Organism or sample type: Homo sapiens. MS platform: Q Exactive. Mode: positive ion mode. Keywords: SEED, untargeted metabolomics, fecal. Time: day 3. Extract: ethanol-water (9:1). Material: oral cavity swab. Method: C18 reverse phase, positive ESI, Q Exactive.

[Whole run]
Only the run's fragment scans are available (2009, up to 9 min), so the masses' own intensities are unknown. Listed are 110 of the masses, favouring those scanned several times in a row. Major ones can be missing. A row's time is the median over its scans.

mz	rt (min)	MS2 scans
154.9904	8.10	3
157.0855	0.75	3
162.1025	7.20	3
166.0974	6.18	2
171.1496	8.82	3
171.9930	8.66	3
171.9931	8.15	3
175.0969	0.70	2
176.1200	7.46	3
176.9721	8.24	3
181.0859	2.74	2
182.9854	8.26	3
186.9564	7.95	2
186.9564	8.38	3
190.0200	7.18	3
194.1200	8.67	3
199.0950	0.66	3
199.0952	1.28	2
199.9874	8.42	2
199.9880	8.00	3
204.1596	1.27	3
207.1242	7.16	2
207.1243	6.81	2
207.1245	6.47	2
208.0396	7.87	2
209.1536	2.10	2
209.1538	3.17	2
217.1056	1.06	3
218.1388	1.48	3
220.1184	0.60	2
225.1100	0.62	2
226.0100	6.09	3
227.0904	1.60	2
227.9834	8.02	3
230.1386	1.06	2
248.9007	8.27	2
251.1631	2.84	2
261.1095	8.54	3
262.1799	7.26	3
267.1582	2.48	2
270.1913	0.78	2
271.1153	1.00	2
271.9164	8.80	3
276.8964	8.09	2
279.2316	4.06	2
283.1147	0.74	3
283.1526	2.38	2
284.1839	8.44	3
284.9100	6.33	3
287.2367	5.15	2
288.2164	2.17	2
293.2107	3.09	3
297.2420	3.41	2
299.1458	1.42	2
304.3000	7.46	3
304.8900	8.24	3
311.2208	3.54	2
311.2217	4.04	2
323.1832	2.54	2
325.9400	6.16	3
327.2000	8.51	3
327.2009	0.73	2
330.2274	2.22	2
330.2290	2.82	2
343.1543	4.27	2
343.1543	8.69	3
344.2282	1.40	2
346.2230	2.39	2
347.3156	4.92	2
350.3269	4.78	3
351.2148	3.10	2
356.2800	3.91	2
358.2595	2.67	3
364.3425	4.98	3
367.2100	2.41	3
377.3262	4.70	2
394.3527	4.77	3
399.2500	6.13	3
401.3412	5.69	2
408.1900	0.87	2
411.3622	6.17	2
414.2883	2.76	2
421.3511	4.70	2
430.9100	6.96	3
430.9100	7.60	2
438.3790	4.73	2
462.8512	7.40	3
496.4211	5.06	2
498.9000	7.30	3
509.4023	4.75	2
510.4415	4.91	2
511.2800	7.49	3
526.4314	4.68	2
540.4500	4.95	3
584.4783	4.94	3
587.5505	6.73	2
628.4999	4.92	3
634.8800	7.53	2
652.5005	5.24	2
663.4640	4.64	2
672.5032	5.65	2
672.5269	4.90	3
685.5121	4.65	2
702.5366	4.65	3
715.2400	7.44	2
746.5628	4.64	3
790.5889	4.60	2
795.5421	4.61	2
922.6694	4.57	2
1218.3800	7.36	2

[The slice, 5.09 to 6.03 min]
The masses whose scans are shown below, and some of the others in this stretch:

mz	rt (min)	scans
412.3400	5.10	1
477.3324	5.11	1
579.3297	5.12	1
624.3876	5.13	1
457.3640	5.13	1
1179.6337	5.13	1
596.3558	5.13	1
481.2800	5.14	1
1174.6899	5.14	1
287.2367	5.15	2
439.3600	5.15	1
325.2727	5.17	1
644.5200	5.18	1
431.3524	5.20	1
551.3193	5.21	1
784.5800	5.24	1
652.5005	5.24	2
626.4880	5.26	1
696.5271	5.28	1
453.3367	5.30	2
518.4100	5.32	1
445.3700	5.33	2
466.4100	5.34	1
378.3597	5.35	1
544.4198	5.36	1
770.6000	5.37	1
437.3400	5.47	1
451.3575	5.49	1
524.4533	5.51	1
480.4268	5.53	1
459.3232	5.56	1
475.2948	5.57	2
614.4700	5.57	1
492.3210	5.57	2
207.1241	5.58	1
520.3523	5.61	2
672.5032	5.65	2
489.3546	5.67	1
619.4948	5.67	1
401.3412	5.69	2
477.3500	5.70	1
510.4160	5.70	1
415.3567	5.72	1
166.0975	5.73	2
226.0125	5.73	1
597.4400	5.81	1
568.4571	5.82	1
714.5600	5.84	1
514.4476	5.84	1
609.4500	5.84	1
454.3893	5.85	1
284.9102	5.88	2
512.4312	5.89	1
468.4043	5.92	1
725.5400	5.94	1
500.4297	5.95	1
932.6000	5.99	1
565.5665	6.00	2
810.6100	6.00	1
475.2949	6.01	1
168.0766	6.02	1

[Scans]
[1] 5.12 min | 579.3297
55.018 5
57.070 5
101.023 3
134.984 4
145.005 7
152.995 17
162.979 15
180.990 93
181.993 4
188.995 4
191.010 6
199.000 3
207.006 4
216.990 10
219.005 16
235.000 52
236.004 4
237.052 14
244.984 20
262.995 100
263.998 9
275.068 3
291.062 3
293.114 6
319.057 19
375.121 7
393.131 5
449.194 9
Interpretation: Likely formula C28H51O10P ([M+H]+, ion C28H52O10P+).
Chance of each structure for C28H51O10P [M+H]+:
- 0.18 CCCCOC(=O)CC(C(=O)OCCCC)P(=O)(OCCCC)C(CC(=O)OCCCC)C(=O)OCCCC (in silico)
- 0.82 something else
Fragment ions:
- 55.018 C3H3O+
- 57.070 C4H9+
- 145.005 C5H6O3P+
- 152.995 C3H6O5P+
- 162.979 C4H4O5P+
- 180.990 C4H6O6P+
- 191.010 C6H8O5P+
- 216.990 C7H6O6P+
- 219.005 C7H8O6P+
- 235.000 C7H8O7P+
- 237.052 C8H14O6P+
- 244.984 C8H6O7P+
- 262.995 C8H8O8P+
- 293.114 C12H22O6P+
- 393.131 C16H26O9P+
- 449.194 C20H34O9P+

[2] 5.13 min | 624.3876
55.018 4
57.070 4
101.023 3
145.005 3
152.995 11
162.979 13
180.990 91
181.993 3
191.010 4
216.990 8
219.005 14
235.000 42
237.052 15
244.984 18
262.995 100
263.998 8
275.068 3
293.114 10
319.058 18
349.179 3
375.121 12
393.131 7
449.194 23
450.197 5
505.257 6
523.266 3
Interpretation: Tentative composition C30H59NO10P+.
Fragment ions:
- 55.018 C3H3O+
- 57.070 C4H9+
- 152.995 C3H6O5P+
- 162.979 C4H4O5P+
- 180.990 C4H6O6P+
- 191.010 C6H8O5P+
- 216.990 C7H6O6P+
- 219.005 C7H8O6P+
- 235.000 C7H8O7P+
- 237.052 C8H14O6P+
- 244.984 C8H6O7P+
- 262.995 C8H8O8P+
- 293.114 C12H22O6P+
- 319.058 C12H16O8P+

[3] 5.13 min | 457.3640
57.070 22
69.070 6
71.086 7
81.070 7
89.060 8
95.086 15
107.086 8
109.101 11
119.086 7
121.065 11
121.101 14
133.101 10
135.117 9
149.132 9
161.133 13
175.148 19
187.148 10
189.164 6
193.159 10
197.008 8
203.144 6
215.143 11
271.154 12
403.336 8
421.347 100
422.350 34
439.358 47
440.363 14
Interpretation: Tentative composition C25H49N2O5+. Another ion of the same compound would help confirm this.
Fragment ions:
- 57.070 C4H9+
- 69.070 C5H9+
- 71.086 C5H11+
- 81.070 C6H9+
- 95.086 C7H11+
- 107.086 C8H11+
- 109.101 C8H13+
- 119.086 C9H11+
- 121.065 C8H9O+
- 121.101 C9H13+
- 133.101 C10H13+
- 135.117 C10H15+
- 149.132 C11H17+
- 161.133 C12H17+
- 175.148 C13H19+
- 187.148 C14H19+
- 189.164 C14H21+
- 193.159 C13H21O+
- 203.144 C14H19O+
- 215.143 C15H19O+
- 271.154 C14H23O5+

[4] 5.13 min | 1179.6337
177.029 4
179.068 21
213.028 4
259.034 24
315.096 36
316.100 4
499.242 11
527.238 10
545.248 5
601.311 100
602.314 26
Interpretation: Appears at about the same time as scan 1, and the two masses fit one molecule, C28H51O10P, as [M+H]+ there and [2M+Na]+ here. So this ion is probably C56H102NaO20P2+.

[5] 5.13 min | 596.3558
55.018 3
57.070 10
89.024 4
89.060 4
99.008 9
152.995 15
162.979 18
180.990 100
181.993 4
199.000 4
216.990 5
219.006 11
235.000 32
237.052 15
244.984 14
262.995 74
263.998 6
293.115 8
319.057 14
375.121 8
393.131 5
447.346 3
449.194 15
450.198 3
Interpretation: Elutes with scan 1, and the two masses fit one molecule, C28H51O10P, as [M+H]+ there and [M+NH4]+ here. The ion is then C28H55NO10P+.
Chance of each structure for C28H51O10P [M+NH4]+:
- 0.16 CCCCOC(=O)CC(C(=O)OCCCC)P(=O)(OCCCC)C(CC(=O)OCCCC)C(=O)OCCCC (in silico)
- 0.84 something else
Fragment ions:
- 57.070 C4H9+
- 89.024 C3H5O3+
- 89.060 C4H9O2+
- 99.008 C4H3O3+
- 152.995 C3H6O5P+
- 162.979 C4H4O5P+
- 180.990 C4H6O6P+
- 199.000 C4H8O7P+
- 216.990 C7H6O6P+
- 219.006 C7H8O6P+
- 235.000 C7H8O7P+
- 237.052 C8H14O6P+
- 244.984 C8H6O7P+
- 262.995 C8H8O8P+
- 293.115 C12H22O6P+
- 319.057 C12H16O8P+

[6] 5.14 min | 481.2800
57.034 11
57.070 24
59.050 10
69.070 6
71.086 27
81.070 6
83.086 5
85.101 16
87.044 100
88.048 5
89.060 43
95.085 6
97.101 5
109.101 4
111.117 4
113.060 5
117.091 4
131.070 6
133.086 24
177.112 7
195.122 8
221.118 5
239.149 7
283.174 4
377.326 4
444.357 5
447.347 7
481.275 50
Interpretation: Tentative composition C24H42NaO8+. Another ion of the same compound would help confirm this.
Fragment ions:
- 57.034 C3H5O+
- 57.070 C4H9+
- 59.050 C3H7O+
- 69.070 C5H9+
- 71.086 C5H11+
- 81.070 C6H9+
- 83.086 C6H11+
- 85.101 C6H13+
- 87.044 C4H7O2+
- 89.060 C4H9O2+
- 95.085 C7H11+
- 97.101 C7H13+
- 109.101 C8H13+
- 113.060 C6H9O2+
- 117.091 C6H13O2+
- 131.070 C6H11O3+
- 133.086 C6H13O3+
- 177.112 C8H17O4+
- 195.122 C8H19O5+
- 221.118 C13H17O3+
- 239.149 C10H23O6+
- 481.275 C24H42NaO8+ (precursor)

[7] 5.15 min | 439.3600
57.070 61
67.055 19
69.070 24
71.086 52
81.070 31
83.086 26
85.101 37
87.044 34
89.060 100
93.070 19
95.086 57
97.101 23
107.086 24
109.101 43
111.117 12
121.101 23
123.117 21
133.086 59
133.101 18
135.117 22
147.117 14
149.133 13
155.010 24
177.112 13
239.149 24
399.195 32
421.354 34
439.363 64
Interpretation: By mass alone: 149.133 C11H17+, 147.117 C11H15+, 135.117 C10H15+, 133.101 C10H13+, 133.086 C6H13O3+, 123.117 C9H15+, 121.101 C9H13+, 111.117 C8H15+, 109.101 C8H13+, 107.086 C8H11+, 97.101 C7H13+, 95.086 C7H11+, 93.070 C7H9+, 89.060 C4H9O2+, 87.044 C4H7O2+, 85.101 C6H13+, 83.086 C6H11+, 81.070 C6H9+, 71.086 C5H11+, 69.070 C5H9+, 67.055 C5H7+, 57.070 C4H9+.

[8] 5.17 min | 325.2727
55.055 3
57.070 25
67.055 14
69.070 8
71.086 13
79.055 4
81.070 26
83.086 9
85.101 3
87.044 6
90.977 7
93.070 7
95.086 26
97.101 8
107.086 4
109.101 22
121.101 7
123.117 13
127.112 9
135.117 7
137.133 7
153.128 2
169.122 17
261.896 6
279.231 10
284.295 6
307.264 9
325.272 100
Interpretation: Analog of FA 16:1; mass difference +70.0419, +C4H6O. So [M+H]+ of C20H36O3. Treat the relationship as a lead only.
Fragment ions:
- 55.055 C4H7+
- 57.070 C4H9+
- 67.055 C5H7+
- 69.070 C5H9+
- 71.086 C5H11+
- 79.055 C6H7+
- 81.070 C6H9+
- 83.086 C6H11+
- 85.101 C6H13+
- 93.070 C7H9+
- 95.086 C7H11+
- 97.101 C7H13+
- 107.086 C8H11+
- 109.101 C8H13+
- 121.101 C9H13+
- 123.117 C9H15+
- 127.112 C8H15O+
- 135.117 C10H15+
- 137.133 C10H17+
- 153.128 C10H17O+
- 169.122 C10H17O2+
- 307.264 C20H35O2+ (H2O lost)
- 325.272 C20H37O3+ (precursor)

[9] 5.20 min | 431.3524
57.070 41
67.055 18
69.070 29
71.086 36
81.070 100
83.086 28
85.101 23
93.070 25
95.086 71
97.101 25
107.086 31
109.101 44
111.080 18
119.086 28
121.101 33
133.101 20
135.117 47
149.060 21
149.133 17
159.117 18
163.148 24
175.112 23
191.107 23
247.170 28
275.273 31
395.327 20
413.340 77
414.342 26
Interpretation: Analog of Cholestan-3-One (CC(C)CCCC(C)C1CCC2C3CCC4CC(=O)CCC4(C)C3CCC12C); mass difference +43.9898, +CO2. Formula C28H46O3, [M+H]+. The scaffold is a hypothesis.
Fragment ions:
- 57.070 C4H9+
- 67.055 C5H7+
- 69.070 C5H9+
- 71.086 C5H11+
- 81.070 C6H9+
- 83.086 C6H11+
- 85.101 C6H13+
- 93.070 C7H9+
- 95.086 C7H11+
- 97.101 C7H13+
- 107.086 C8H11+
- 109.101 C8H13+
- 119.086 C9H11+
- 121.101 C9H13+
- 133.101 C10H13+
- 135.117 C10H15+
- 149.060 C9H9O2+
- 149.133 C11H17+
- 159.117 C12H15+
- 163.148 C12H19+
- 191.107 C12H15O2+
- 247.170 C16H23O2+

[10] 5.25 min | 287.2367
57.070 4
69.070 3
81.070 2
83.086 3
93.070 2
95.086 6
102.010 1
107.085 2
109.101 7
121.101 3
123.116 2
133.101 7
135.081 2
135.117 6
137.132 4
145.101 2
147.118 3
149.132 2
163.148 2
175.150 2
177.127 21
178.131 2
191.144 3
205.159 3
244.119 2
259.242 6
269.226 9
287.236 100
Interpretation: Ion formula C20H31O+; adduct and structure open.
Fragment ions:
- 57.070 C4H9+
- 69.070 C5H9+
- 81.070 C6H9+
- 83.086 C6H11+
- 93.070 C7H9+
- 95.086 C7H11+
- 107.085 C8H11+
- 109.101 C8H13+
- 121.101 C9H13+
- 123.116 C9H15+
- 133.101 C10H13+
- 135.081 C9H11O+
- 135.117 C10H15+
- 137.132 C10H17+
- 145.101 C11H13+
- 147.118 C11H15+
- 149.132 C11H17+
- 163.148 C12H19+
- 177.127 C12H17O+
- 191.144 C13H19O+ (C7H12 lost)
- 205.159 C14H21O+ (C6H10 lost)
- 259.242 C19H31+ (CO lost)
- 269.226 C20H29+ (H2O lost)
- 287.236 C20H31O+ (precursor)

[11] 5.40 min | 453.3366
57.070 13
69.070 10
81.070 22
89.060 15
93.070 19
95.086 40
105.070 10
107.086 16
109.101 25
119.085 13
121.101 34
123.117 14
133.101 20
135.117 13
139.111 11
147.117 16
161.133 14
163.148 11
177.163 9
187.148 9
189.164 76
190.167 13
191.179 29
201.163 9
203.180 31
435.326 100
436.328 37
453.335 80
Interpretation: Ion formula C30H45O3+; adduct and structure open.
Fragment ions:
- 57.070 C4H9+
- 69.070 C5H9+
- 81.070 C6H9+
- 93.070 C7H9+
- 95.086 C7H11+
- 105.070 C8H9+
- 107.086 C8H11+
- 109.101 C8H13+
- 119.085 C9H11+
- 121.101 C9H13+
- 123.117 C9H15+
- 133.101 C10H13+
- 135.117 C10H15+
- 139.111 C9H15O+
- 147.117 C11H15+
- 161.133 C12H17+
- 163.148 C12H19+
- 177.163 C13H21+
- 187.148 C14H19+
- 189.164 C14H21+
- 191.179 C14H23+
- 201.163 C15H21+
- 203.180 C15H23+
- 435.326 C30H43O2+ (H2O lost)
- 453.335 C30H45O3+ (precursor)

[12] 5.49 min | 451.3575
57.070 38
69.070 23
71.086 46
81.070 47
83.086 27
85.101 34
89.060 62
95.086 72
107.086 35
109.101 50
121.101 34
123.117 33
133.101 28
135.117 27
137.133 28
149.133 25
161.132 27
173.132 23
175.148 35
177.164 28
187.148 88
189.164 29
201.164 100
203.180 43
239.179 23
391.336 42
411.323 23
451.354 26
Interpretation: Ion formula C31H47O2+; adduct and structure open. Likely class: Prenol lipids.
Chance of each structure:
- 0.13 methyl betulonate, C=C(C)C1CCC2(C(=O)OC)CCC3(C)C(CCC4C5(C)CCC(=O)C(C)(C)C5CCC43C)C12 as [M+H-H2O]+
- 0.04 CC(=O)OC1CCC2(C)C(CCC3(C)C2CC=C2C4=C(C=CC4C(C)C)CCC23C)C1(C)C as [M+H]+ (in silico)
- 0.83 something else
Fragment ions:
- 57.070 C4H9+
- 69.070 C5H9+
- 71.086 C5H11+
- 81.070 C6H9+
- 83.086 C6H11+
- 85.101 C6H13+
- 95.086 C7H11+
- 107.086 C8H11+
- 109.101 C8H13+
- 121.101 C9H13+
- 123.117 C9H15+
- 133.101 C10H13+
- 135.117 C10H15+
- 137.133 C10H17+
- 149.133 C11H17+
- 161.132 C12H17+
- 173.132 C13H17+
- 175.148 C13H19+
- 177.164 C13H21+
- 187.148 C14H19+
- 189.164 C14H21+
- 201.164 C15H21+
- 203.180 C15H23+
- 239.179 C18H23+
- 391.336 C29H43+ (C2H4O2 lost)
- 451.354 C31H47O2+ (precursor)

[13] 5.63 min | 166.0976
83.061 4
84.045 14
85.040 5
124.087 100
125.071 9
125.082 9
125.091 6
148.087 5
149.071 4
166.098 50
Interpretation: Ion formula C8H12N3O+; adduct and structure open.
Fragment ions:
- 84.045 C4H6NO+ (C4H6N2 lost)
- 85.040 C3H5N2O+ (C5H7N lost)
- 124.087 C6H10N3+ (C2H2O lost)
- 125.071 C6H9N2O+ (C2H3N lost)
- 148.087 C8H10N3+ (H2O lost)
- 149.071 C8H9N2O+ (NH3 lost)
- 166.098 C8H12N3O+ (precursor)

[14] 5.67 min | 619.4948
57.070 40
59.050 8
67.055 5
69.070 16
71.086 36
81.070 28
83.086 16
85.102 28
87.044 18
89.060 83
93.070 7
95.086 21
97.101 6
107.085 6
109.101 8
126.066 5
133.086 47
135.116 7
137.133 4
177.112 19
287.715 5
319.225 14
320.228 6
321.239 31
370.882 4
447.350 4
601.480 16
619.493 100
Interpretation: Likely formula C36H68O6 ([M+Na]+, ion C36H68NaO6+).
Fragment ions:
- 57.070 C4H9+
- 59.050 C3H7O+
- 67.055 C5H7+
- 69.070 C5H9+
- 71.086 C5H11+
- 81.070 C6H9+
- 83.086 C6H11+
- 85.102 C6H13+
- 87.044 C4H7O2+
- 93.070 C7H9+
- 95.086 C7H11+
- 97.101 C7H13+
- 107.085 C8H11+
- 109.101 C8H13+
- 135.116 C10H15+
- 137.133 C10H17+
- 319.225 C18H32NaO3+
- 321.239 C18H34NaO3+
- 601.480 C36H66NaO5+ (H2O lost)
- 619.493 C36H68NaO6+ (precursor)

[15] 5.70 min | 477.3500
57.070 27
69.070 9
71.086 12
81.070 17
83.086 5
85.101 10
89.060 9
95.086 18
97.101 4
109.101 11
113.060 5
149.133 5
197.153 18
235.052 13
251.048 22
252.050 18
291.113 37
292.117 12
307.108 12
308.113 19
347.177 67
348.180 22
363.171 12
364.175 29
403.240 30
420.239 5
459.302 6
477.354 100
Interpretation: By mass alone: 149.133 C11H17+, 113.060 C6H9O2+, 109.101 C8H13+, 97.101 C7H13+, 95.086 C7H11+, 89.060 C4H9O2+, 85.101 C6H13+, 83.086 C6H11+, 81.070 C6H9+, 71.086 C5H11+, 69.070 C5H9+, 57.070 C4H9+.

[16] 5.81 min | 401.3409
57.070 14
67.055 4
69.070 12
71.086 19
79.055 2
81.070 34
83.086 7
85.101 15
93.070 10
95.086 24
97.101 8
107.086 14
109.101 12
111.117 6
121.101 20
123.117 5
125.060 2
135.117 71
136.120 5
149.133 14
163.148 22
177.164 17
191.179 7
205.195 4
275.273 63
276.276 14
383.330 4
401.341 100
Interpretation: Ion formula C27H45O2+; adduct and structure open.
Fragment ions:
- 57.070 C4H9+
- 67.055 C5H7+
- 69.070 C5H9+
- 71.086 C5H11+
- 81.070 C6H9+
- 83.086 C6H11+
- 85.101 C6H13+
- 93.070 C7H9+
- 95.086 C7H11+
- 97.101 C7H13+
- 107.086 C8H11+
- 109.101 C8H13+
- 111.117 C8H15+
- 121.101 C9H13+
- 123.117 C9H15+
- 135.117 C10H15+
- 149.133 C11H17+
- 163.148 C12H19+
- 177.164 C13H21+
- 191.179 C14H23+
- 205.195 C15H25+
- 275.273 C20H35+
- 383.330 C27H43O+ (H2O lost)
- 401.341 C27H45O2+ (precursor)

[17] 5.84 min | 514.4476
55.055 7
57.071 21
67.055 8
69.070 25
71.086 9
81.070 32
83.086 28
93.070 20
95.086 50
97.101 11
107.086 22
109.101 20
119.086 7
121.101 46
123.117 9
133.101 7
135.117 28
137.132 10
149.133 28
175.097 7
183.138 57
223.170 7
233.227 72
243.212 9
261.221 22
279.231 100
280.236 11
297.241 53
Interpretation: The ion is best explained as C30H60NO5+.
Fragment ions:
- 55.055 C4H7+
- 57.071 C4H9+
- 67.055 C5H7+
- 69.070 C5H9+
- 71.086 C5H11+
- 81.070 C6H9+
- 83.086 C6H11+
- 93.070 C7H9+
- 95.086 C7H11+
- 97.101 C7H13+
- 107.086 C8H11+
- 109.101 C8H13+
- 119.086 C9H11+
- 121.101 C9H13+
- 123.117 C9H15+
- 133.101 C10H13+
- 135.117 C10H15+
- 137.132 C10H17+
- 149.133 C11H17+
- 175.097 C8H15O4+
- 183.138 C11H19O2+
- 223.170 C14H23O2+
- 233.227 C17H29+
- 243.212 C18H27+
- 261.221 C18H29O+
- 279.231 C18H31O2+
- 297.241 C18H33O3+

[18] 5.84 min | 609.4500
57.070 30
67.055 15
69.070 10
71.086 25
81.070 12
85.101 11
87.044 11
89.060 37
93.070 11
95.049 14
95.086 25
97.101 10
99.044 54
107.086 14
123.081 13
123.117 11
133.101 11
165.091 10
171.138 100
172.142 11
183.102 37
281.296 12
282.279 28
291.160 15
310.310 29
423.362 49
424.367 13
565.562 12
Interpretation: By mass alone: 133.101 C10H13+, 123.117 C9H15+, 123.081 C8H11O+, 107.086 C8H11+, 99.044 C5H7O2+, 97.101 C7H13+, 95.086 C7H11+, 95.049 C6H7O+, 93.070 C7H9+, 89.060 C4H9O2+, 87.044 C4H7O2+, 85.101 C6H13+, 81.070 C6H9+, 71.086 C5H11+, 69.070 C5H9+, 67.055 C5H7+, 57.070 C4H9+.

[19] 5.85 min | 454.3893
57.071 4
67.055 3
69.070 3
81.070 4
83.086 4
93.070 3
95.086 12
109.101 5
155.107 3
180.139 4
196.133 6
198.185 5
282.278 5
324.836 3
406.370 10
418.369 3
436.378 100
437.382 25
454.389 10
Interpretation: Ion formula C27H52NO4+; adduct and structure open.
Fragment ions:
- 83.086 C6H11+
- 95.086 C7H11+
- 109.101 C8H13+
- 196.133 C11H18NO2+
- 198.185 C12H24NO+
- 282.278 C18H36NO+
- 436.378 C27H50NO3+ (H2O lost)
- 454.389 C27H52NO4+ (precursor)

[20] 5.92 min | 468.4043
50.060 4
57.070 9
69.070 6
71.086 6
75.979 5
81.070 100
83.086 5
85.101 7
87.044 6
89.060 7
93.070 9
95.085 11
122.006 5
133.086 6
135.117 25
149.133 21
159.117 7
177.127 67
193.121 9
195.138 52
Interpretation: Likely formula C28H50O4 ([M+NH4]+, ion C28H54NO4+).
Fragment ions:
- 57.070 C4H9+
- 69.070 C5H9+
- 71.086 C5H11+
- 81.070 C6H9+
- 83.086 C6H11+
- 85.101 C6H13+
- 87.044 C4H7O2+
- 93.070 C7H9+
- 95.085 C7H11+
- 135.117 C10H15+
- 149.133 C11H17+
- 159.117 C12H15+
- 177.127 C12H17O+
- 195.138 C12H19O2+

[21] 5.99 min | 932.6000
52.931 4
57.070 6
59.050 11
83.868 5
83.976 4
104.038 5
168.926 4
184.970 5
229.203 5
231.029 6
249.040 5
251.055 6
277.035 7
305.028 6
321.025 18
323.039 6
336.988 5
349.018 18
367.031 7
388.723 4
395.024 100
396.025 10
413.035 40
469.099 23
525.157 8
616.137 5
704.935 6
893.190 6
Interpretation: By mass alone: 59.050 C3H7O+, 57.070 C4H9+.

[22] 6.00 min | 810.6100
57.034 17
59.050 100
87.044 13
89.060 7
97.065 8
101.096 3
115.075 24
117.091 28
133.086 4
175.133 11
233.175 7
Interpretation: By mass alone: 117.091 C6H13O2+, 115.075 C6H11O2+, 97.065 C6H9O+, 89.060 C4H9O2+, 87.044 C4H7O2+, 59.050 C3H7O+, 57.034 C3H5O+.

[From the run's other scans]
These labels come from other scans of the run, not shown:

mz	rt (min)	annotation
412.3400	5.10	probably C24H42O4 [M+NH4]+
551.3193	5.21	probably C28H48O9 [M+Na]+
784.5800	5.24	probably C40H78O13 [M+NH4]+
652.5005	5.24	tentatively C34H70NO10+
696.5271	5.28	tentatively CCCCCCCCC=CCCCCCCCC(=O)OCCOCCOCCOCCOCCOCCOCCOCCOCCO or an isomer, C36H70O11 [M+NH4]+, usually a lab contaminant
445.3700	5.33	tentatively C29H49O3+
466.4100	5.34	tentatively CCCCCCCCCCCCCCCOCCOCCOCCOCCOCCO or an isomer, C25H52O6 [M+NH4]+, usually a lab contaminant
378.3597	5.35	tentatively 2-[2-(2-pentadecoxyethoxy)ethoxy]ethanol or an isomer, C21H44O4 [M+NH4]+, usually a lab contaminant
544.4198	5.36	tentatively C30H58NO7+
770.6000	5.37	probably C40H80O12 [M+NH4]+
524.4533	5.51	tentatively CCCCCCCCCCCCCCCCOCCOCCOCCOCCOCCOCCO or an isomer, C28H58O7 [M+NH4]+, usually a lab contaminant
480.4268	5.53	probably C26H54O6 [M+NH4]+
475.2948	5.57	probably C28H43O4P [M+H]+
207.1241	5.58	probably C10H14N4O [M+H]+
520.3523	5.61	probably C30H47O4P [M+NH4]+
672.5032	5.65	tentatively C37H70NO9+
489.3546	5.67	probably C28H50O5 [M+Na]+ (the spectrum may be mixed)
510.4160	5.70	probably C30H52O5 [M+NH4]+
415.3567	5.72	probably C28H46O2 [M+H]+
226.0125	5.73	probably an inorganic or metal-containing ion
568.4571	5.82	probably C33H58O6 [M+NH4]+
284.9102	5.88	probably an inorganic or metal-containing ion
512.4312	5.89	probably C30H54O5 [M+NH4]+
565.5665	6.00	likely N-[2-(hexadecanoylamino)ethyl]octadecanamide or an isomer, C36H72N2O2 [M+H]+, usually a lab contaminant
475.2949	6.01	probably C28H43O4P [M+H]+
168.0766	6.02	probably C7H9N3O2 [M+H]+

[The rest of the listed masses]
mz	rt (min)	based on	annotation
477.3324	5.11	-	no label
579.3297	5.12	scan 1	probably C28H51O10P [M+H]+
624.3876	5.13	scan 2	tentatively C30H59NO10P+
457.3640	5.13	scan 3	tentatively C25H49N2O5+
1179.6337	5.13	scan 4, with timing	probably [2M+Na]+ of the molecule that gives 579.3297 (C28H51O10P)
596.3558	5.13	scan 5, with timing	probably [M+NH4]+ of the molecule that gives 579.3297 (C28H51O10P)
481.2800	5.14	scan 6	tentatively C24H42NaO8+
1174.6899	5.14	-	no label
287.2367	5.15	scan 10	C20H31O+
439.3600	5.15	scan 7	no label
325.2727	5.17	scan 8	probably C20H36O3 [M+H]+
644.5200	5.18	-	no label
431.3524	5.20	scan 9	probably C28H46O3 [M+H]+
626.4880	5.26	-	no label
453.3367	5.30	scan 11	C30H45O3+
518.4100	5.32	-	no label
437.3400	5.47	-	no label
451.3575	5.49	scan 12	C31H47O2+
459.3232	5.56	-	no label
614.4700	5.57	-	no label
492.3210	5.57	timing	probably [M+NH4]+ of the molecule that gives 475.2948 (C28H43O4P)
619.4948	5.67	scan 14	probably C36H68O6 [M+Na]+
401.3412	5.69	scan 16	C27H45O2+
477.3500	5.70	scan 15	no label
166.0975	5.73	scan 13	C8H12N3O+
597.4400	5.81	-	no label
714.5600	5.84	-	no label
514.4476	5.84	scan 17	C30H60NO5+
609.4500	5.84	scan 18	no label
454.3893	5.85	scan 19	C27H52NO4+
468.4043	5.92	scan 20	probably C28H50O4 [M+NH4]+
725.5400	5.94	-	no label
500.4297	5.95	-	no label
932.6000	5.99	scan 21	no label
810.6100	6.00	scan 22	no label

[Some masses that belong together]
- At 5.12 min, 3 masses probably come from one molecule, C28H51O10P: 579.3297 [M+H]+, 596.3558 [M+NH4]+ and 1179.6337 [2M+Na]+.
- At 5.57 min, 2 masses probably come from one molecule, C28H43O4P: 475.2948 [M+H]+ and 492.3210 [M+NH4]+.